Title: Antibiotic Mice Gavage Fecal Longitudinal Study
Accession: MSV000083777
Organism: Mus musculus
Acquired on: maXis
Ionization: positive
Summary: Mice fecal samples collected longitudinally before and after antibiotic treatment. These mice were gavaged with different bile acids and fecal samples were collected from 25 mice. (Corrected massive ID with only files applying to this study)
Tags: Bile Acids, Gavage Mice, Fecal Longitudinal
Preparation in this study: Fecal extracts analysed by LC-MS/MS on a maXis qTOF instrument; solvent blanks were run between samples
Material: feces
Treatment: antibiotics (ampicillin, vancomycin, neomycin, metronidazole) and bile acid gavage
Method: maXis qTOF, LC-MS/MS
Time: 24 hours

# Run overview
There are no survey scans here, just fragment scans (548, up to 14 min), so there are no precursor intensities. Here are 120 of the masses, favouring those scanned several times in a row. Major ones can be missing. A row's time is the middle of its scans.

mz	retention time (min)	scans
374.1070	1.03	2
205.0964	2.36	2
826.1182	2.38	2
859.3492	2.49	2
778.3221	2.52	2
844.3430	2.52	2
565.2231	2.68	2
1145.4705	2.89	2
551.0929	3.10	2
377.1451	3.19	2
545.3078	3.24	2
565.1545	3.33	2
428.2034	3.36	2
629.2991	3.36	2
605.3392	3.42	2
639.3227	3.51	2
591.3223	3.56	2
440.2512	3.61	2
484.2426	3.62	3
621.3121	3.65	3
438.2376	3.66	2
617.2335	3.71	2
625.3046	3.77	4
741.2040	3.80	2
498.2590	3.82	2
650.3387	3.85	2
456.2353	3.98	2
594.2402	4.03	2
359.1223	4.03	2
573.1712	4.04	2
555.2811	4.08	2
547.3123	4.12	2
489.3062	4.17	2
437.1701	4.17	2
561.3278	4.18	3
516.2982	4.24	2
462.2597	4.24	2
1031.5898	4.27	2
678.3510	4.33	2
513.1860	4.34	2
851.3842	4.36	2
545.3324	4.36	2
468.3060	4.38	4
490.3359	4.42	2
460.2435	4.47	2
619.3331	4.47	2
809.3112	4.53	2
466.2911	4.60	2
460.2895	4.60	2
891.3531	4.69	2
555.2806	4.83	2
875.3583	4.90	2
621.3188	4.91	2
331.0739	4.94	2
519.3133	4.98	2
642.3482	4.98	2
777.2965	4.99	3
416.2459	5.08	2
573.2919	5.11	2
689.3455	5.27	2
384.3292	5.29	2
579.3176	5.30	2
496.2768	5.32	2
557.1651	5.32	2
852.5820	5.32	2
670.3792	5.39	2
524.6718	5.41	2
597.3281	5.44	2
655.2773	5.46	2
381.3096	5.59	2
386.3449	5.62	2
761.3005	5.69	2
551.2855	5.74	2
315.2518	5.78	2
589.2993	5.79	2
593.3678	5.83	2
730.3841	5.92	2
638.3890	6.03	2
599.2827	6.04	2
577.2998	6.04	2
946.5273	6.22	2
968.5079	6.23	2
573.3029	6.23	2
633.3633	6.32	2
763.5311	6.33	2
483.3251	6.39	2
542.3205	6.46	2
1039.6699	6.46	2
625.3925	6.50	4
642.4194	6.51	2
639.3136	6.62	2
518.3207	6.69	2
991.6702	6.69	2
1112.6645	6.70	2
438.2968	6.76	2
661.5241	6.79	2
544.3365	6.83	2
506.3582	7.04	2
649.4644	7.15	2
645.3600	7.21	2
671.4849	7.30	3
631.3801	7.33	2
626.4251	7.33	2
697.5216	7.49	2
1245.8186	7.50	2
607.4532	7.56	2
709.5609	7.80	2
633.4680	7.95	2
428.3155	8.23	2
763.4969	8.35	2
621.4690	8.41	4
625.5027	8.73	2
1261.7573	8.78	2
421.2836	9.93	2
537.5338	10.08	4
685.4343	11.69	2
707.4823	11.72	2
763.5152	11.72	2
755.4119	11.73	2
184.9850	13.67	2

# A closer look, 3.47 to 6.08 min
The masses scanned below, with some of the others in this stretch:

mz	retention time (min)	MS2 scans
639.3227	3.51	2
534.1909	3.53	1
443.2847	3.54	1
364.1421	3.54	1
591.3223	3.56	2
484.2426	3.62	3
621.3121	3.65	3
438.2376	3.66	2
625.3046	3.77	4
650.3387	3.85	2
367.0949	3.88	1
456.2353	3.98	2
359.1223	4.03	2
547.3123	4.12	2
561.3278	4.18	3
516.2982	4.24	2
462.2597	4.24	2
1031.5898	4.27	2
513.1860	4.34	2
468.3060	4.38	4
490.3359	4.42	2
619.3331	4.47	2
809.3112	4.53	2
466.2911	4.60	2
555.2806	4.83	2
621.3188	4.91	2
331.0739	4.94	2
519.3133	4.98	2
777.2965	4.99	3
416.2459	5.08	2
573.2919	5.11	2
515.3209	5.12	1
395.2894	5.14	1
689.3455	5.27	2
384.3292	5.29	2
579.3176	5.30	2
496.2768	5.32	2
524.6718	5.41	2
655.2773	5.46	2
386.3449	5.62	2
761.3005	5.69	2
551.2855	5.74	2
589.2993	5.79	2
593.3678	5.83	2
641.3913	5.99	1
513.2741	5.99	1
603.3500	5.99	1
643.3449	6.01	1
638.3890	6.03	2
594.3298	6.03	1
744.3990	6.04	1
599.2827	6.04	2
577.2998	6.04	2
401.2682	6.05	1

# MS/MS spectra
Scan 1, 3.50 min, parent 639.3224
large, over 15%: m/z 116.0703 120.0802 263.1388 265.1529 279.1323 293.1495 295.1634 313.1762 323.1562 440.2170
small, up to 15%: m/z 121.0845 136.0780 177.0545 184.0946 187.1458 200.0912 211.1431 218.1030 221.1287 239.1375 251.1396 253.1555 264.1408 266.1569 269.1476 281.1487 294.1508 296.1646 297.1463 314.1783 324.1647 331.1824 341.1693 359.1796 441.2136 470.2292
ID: Assigned ions: 295.1634 C15H23N2O4+, 263.1388 C14H19N2O3+. Best ion formula, uncertain: C30H47N4O11+. Confidence 0.64.
Candidates for C30H46N4O11 [M+H]+, with the chance of each: CC(C)CC(NC(=O)C(NCC(=O)C(O)C(O)C(O)CO)C(C)O)C(=O)NC(Cc1ccccc1)C(=O)N1CCCC1C(=O)O (in silico) (14%) | none of these (86%)

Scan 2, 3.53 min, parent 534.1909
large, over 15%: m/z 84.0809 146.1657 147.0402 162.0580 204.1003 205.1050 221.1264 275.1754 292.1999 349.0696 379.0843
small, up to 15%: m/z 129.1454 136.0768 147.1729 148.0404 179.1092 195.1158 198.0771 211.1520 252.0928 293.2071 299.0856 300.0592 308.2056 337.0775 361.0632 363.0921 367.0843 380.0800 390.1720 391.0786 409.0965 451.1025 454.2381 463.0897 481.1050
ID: Ion C25H32N3O8S+, likely [M+H]+ of C25H31N3O8S; structure open. This scan alone may not settle the call. Confidence 0.72.
Candidates for C25H31N3O8S [M+H]+, with the chance of each: O=C(C=Cc1ccc(O)cc1)NCCCCNCCCNC(=O)C=Cc1ccc(O)c(OS(=O)(=O)O)c1 (in silico) (9%) | O=C(C=Cc1ccc(O)cc1)NCCCCNCCCNC(=O)C=Cc1ccc(OS(=O)(=O)O)c(O)c1 (in silico) (4%) | none of these (87%)

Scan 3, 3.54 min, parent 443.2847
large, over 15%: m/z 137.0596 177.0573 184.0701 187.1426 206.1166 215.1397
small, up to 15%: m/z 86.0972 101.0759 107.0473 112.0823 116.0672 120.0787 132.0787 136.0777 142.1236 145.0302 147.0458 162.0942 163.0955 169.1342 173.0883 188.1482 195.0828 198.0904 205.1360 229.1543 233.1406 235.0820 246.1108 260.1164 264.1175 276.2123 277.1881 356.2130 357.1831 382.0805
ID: Fragments: 206.1166 C12H16NO2+, 187.1426 C9H19N2O2+, 184.0701 C7H10N3O3+, 137.0596 C8H9O2+. Best ion formula, uncertain: C21H39N4O6+. Confidence 0.59.

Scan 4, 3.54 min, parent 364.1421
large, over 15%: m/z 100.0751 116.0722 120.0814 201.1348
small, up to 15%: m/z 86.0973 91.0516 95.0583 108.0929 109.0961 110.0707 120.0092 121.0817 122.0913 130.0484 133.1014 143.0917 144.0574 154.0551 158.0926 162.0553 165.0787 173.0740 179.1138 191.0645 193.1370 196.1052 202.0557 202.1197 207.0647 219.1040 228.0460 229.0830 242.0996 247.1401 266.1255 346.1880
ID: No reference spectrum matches. No formula scored well. Low-mass fragments fit 143.0917 C5H11N4O+, 133.1014 C10H13+, 110.0707 C5H8N3+.

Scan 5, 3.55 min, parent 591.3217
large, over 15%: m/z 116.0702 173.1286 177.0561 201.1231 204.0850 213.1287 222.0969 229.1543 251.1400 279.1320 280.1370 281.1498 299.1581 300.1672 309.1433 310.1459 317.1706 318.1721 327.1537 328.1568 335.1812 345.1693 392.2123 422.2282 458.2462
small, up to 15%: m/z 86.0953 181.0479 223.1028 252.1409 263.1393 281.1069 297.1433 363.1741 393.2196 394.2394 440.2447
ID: Fragments: 327.1537 C15H23N2O6+, 317.1706 C14H25N2O6+, 309.1433 C15H21N2O5+, 299.1581 C14H23N2O5+. Ion C26H47N4O11+, likely [M+H]+ of C26H46N4O11; structure open. Confidence 0.74.

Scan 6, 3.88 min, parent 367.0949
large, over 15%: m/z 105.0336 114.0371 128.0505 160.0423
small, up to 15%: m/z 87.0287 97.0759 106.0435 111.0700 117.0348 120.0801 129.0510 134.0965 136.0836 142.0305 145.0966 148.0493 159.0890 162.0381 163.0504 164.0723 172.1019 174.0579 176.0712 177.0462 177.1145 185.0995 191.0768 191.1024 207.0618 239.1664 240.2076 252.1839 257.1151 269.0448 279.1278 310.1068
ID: Assigned product ions: 174.0579 C7H12NO2S+, 160.0423 C6H10NO2S+, 114.0371 C5H8NS+, 105.0336 C7H5O+. Ion C16H19N2O6S+, likely [M+H]+ of C16H18N2O6S; structure open. Confidence 0.78.
Candidates for C16H18N2O6S [M+H]+, with the chance of each: 4-Hydroxypenicillin V, CC1(C)SC2C(NC(=O)COc3ccc(O)cc3)C(=O)N2C1C(=O)O (34%) | CC1(C)SC2C(NC3(COc4ccccc4)OO3)C(=O)N2C1C(=O)O (6%) | CC1(C)SC(C(NC(=O)C(=O)c2ccccc2)C(=O)O)NC1C(=O)O (in silico) (4%) | CC1(C)SC2C(NC(=O)COc3ccccc3O)C(=O)N2C1C(=O)O (in silico) (3%) | none of these (53%)

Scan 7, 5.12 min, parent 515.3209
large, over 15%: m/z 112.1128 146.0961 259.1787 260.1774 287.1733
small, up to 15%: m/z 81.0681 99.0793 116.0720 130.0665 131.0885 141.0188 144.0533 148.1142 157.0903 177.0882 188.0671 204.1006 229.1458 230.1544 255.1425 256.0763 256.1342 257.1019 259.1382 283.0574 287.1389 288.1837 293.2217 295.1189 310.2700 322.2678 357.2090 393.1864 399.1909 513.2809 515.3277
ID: Peaks explained: 287.1733 C17H23N2O2+, 259.1787 C16H23N2O+. Best ion formula, uncertain: C28H43N4O5+. Confidence 0.77. Likely class: Carboxylic acids and derivatives.

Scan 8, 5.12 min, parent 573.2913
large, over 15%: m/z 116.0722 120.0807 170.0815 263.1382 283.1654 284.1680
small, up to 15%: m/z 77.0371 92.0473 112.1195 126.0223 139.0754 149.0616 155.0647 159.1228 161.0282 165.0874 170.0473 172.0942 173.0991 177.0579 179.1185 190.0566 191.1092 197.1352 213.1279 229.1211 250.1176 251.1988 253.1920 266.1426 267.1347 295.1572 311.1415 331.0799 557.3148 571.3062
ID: Best ion formula, uncertain: C29H41N4O8+. This scan alone may not settle the call. Confidence 0.74.

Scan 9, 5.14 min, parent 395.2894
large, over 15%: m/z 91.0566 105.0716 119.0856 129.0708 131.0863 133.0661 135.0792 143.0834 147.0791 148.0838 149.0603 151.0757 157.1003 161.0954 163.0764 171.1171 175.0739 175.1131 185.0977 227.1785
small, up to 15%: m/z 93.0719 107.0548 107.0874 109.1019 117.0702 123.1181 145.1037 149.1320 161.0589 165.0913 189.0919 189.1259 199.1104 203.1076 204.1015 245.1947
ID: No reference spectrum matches. No formula scored well. Low-mass fragments fit 171.1171 C13H15+, 165.0913 C10H13O2+, 157.1003 C12H13+, 151.0757 C9H11O2+, 119.0856 C9H11+.

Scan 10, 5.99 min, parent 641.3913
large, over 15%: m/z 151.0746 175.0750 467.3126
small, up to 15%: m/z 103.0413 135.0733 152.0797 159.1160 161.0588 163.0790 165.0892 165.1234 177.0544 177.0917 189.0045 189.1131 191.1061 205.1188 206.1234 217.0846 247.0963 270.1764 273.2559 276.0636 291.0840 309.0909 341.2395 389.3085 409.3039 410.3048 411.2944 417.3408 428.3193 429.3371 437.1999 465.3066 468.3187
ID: Best ion formula, uncertain: C34H57O11+. This scan alone may not settle the call. Confidence 0.71.

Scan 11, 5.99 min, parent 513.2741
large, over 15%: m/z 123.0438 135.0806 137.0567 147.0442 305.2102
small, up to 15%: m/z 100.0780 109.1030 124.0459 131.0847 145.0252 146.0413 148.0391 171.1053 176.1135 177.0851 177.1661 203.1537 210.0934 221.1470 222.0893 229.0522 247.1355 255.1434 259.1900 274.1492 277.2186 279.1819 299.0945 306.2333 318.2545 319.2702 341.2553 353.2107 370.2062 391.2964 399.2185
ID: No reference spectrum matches. No formula scored well. Low-mass fragments fit 135.0806 C9H11O+, 131.0847 C10H11+, 123.0438 C7H7O2+.

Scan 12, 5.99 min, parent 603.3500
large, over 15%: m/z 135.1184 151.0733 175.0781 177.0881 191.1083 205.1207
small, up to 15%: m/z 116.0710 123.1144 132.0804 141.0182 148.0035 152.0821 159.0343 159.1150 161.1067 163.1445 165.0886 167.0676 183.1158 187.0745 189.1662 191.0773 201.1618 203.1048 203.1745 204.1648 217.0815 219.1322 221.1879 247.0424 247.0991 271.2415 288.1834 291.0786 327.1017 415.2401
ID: Best ion formula, uncertain: C34H51O9+. This scan alone may not settle the call. Some main peaks are unassigned, so the spectrum may be mixed.

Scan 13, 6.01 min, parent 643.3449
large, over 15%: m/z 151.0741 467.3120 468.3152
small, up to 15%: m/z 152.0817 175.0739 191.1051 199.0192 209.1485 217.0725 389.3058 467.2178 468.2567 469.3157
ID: Assigned ions: 389.3058 C25H41O3+, 191.1051 C12H15O2+, 175.0739 C11H11O2+, 151.0741 C9H11O2+. Ion C34H52NaO10+, likely [M+Na]+ of C34H52O10; structure open. Confidence 0.82.

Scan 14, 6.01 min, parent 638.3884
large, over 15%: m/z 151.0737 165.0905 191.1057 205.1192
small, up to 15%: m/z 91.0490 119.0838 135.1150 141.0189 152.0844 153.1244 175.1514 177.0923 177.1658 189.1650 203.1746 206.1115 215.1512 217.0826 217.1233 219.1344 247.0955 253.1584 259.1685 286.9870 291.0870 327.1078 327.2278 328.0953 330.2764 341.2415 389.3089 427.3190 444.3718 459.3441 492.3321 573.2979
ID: Appears at about the same time as scan 13, and the two masses fit one molecule, C34H52O10, as [M+Na]+ there and [M+NH4]+ here. That would make the ion C34H56NO10+.

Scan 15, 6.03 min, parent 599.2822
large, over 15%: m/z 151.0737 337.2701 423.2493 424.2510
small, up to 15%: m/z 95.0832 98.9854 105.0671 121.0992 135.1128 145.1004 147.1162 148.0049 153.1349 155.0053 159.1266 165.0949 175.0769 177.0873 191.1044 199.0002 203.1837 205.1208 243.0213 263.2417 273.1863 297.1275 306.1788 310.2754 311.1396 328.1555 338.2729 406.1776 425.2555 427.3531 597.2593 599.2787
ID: Best ion formula, uncertain: C31H44NaO10+. This scan alone may not settle the call. Confidence 0.75.

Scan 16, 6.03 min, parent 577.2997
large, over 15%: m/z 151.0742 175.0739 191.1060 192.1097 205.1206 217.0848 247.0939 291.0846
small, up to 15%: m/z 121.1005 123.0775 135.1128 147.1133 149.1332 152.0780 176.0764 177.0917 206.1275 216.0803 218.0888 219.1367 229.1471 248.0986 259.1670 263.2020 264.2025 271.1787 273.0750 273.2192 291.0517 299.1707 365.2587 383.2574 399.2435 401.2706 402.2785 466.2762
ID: Assigned product ions: 291.0846 C15H15O6+, 217.0848 C13H13O3+, 205.1206 C13H17O2+, 191.1060 C12H15O2+, 175.0739 C11H11O2+, 151.0742 C9H11O2+. Best ion formula, uncertain: C31H45O10+. Confidence 0.63.

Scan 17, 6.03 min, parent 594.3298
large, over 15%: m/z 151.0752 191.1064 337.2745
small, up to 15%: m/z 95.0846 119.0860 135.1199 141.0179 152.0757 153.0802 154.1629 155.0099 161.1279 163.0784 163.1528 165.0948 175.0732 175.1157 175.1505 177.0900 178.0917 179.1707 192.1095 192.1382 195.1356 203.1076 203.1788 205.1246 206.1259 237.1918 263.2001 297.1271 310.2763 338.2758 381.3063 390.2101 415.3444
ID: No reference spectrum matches. No formula scored well. Low-mass fragments fit 119.0860 C9H11+, 95.0846 C7H11+.

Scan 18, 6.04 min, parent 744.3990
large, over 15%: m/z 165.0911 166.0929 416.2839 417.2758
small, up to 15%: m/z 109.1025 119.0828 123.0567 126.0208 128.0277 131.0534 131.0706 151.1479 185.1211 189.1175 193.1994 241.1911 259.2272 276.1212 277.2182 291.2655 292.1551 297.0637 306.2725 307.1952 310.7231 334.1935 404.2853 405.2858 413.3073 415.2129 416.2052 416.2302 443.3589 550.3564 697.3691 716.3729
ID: Ion C37H62NO12S+, likely [M+H]+ of C37H61NO12S; structure open. This scan alone may not settle the call. Confidence 0.81.
Candidates for C37H61NO12S [M+H]+, with the chance of each: Cc1c(C)c2c(c(C)c1OC1OC(C(=O)O)C(O)C(O)C1O)CCC(C)(CCCC(C)CCCC(C)CCCC(C)C(=O)NCCS(=O)(=O)O)O2 (in silico) (17%) | none of these (83%)

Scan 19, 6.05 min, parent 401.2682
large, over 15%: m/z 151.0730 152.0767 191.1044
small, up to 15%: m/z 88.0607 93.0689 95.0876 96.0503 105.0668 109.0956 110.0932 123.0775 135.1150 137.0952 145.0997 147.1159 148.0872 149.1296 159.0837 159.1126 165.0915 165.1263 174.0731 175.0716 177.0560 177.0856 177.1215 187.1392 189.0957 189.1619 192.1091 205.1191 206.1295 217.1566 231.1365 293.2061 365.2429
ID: Best ion formula, uncertain: C25H37O4+. Some main peaks are unassigned, so the spectrum may be mixed.

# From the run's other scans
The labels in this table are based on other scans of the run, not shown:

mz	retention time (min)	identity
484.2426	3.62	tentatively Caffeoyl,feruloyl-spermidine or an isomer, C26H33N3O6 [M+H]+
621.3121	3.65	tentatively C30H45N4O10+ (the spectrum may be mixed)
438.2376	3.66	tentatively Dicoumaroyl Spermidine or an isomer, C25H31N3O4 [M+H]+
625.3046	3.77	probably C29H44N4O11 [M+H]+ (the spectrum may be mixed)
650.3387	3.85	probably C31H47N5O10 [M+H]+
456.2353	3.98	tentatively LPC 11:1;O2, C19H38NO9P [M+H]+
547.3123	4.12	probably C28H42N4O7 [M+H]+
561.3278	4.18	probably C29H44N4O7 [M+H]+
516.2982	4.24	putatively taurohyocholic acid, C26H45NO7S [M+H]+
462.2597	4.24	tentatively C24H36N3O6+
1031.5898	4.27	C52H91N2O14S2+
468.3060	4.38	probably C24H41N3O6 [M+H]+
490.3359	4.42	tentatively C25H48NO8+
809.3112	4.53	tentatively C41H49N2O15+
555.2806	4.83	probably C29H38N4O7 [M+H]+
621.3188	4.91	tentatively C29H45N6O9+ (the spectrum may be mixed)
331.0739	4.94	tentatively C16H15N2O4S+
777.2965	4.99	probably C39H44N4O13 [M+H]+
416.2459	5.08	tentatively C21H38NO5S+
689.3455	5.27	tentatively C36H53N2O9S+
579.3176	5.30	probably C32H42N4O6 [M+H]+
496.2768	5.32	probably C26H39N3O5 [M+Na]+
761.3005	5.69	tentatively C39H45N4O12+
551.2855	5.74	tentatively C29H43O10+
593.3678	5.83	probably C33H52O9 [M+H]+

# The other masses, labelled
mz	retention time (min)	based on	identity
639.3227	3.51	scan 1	tentatively C30H47N4O11+
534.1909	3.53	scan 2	probably C25H31N3O8S [M+H]+
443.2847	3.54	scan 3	tentatively C21H39N4O6+
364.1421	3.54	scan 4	no label
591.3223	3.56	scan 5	probably C26H46N4O11 [M+H]+
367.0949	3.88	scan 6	probably C16H18N2O6S [M+H]+
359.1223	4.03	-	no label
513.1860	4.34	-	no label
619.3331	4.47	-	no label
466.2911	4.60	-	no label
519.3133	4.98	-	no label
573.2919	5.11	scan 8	tentatively C29H41N4O8+
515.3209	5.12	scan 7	tentatively C28H43N4O5+
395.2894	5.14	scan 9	no label
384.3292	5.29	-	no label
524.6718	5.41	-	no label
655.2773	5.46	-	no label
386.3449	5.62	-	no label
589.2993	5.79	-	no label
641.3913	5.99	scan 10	tentatively C34H57O11+
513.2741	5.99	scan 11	no label
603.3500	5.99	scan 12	tentatively C34H51O9+ (the spectrum may be mixed)
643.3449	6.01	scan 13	probably C34H52O10 [M+Na]+
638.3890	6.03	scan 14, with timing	probably [M+NH4]+ of the molecule that gives 643.3449 (C34H52O10)
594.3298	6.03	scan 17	no label
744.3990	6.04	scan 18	probably C37H61NO12S [M+H]+
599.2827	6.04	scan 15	tentatively C31H44NaO10+
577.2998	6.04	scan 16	tentatively C31H45O10+
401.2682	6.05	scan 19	tentatively C25H37O4+ (the spectrum may be mixed)

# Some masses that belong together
- At 6.01 min, 2 masses probably come from one molecule, C34H52O10: 643.3449 [M+Na]+ and 638.3890 [M+NH4]+.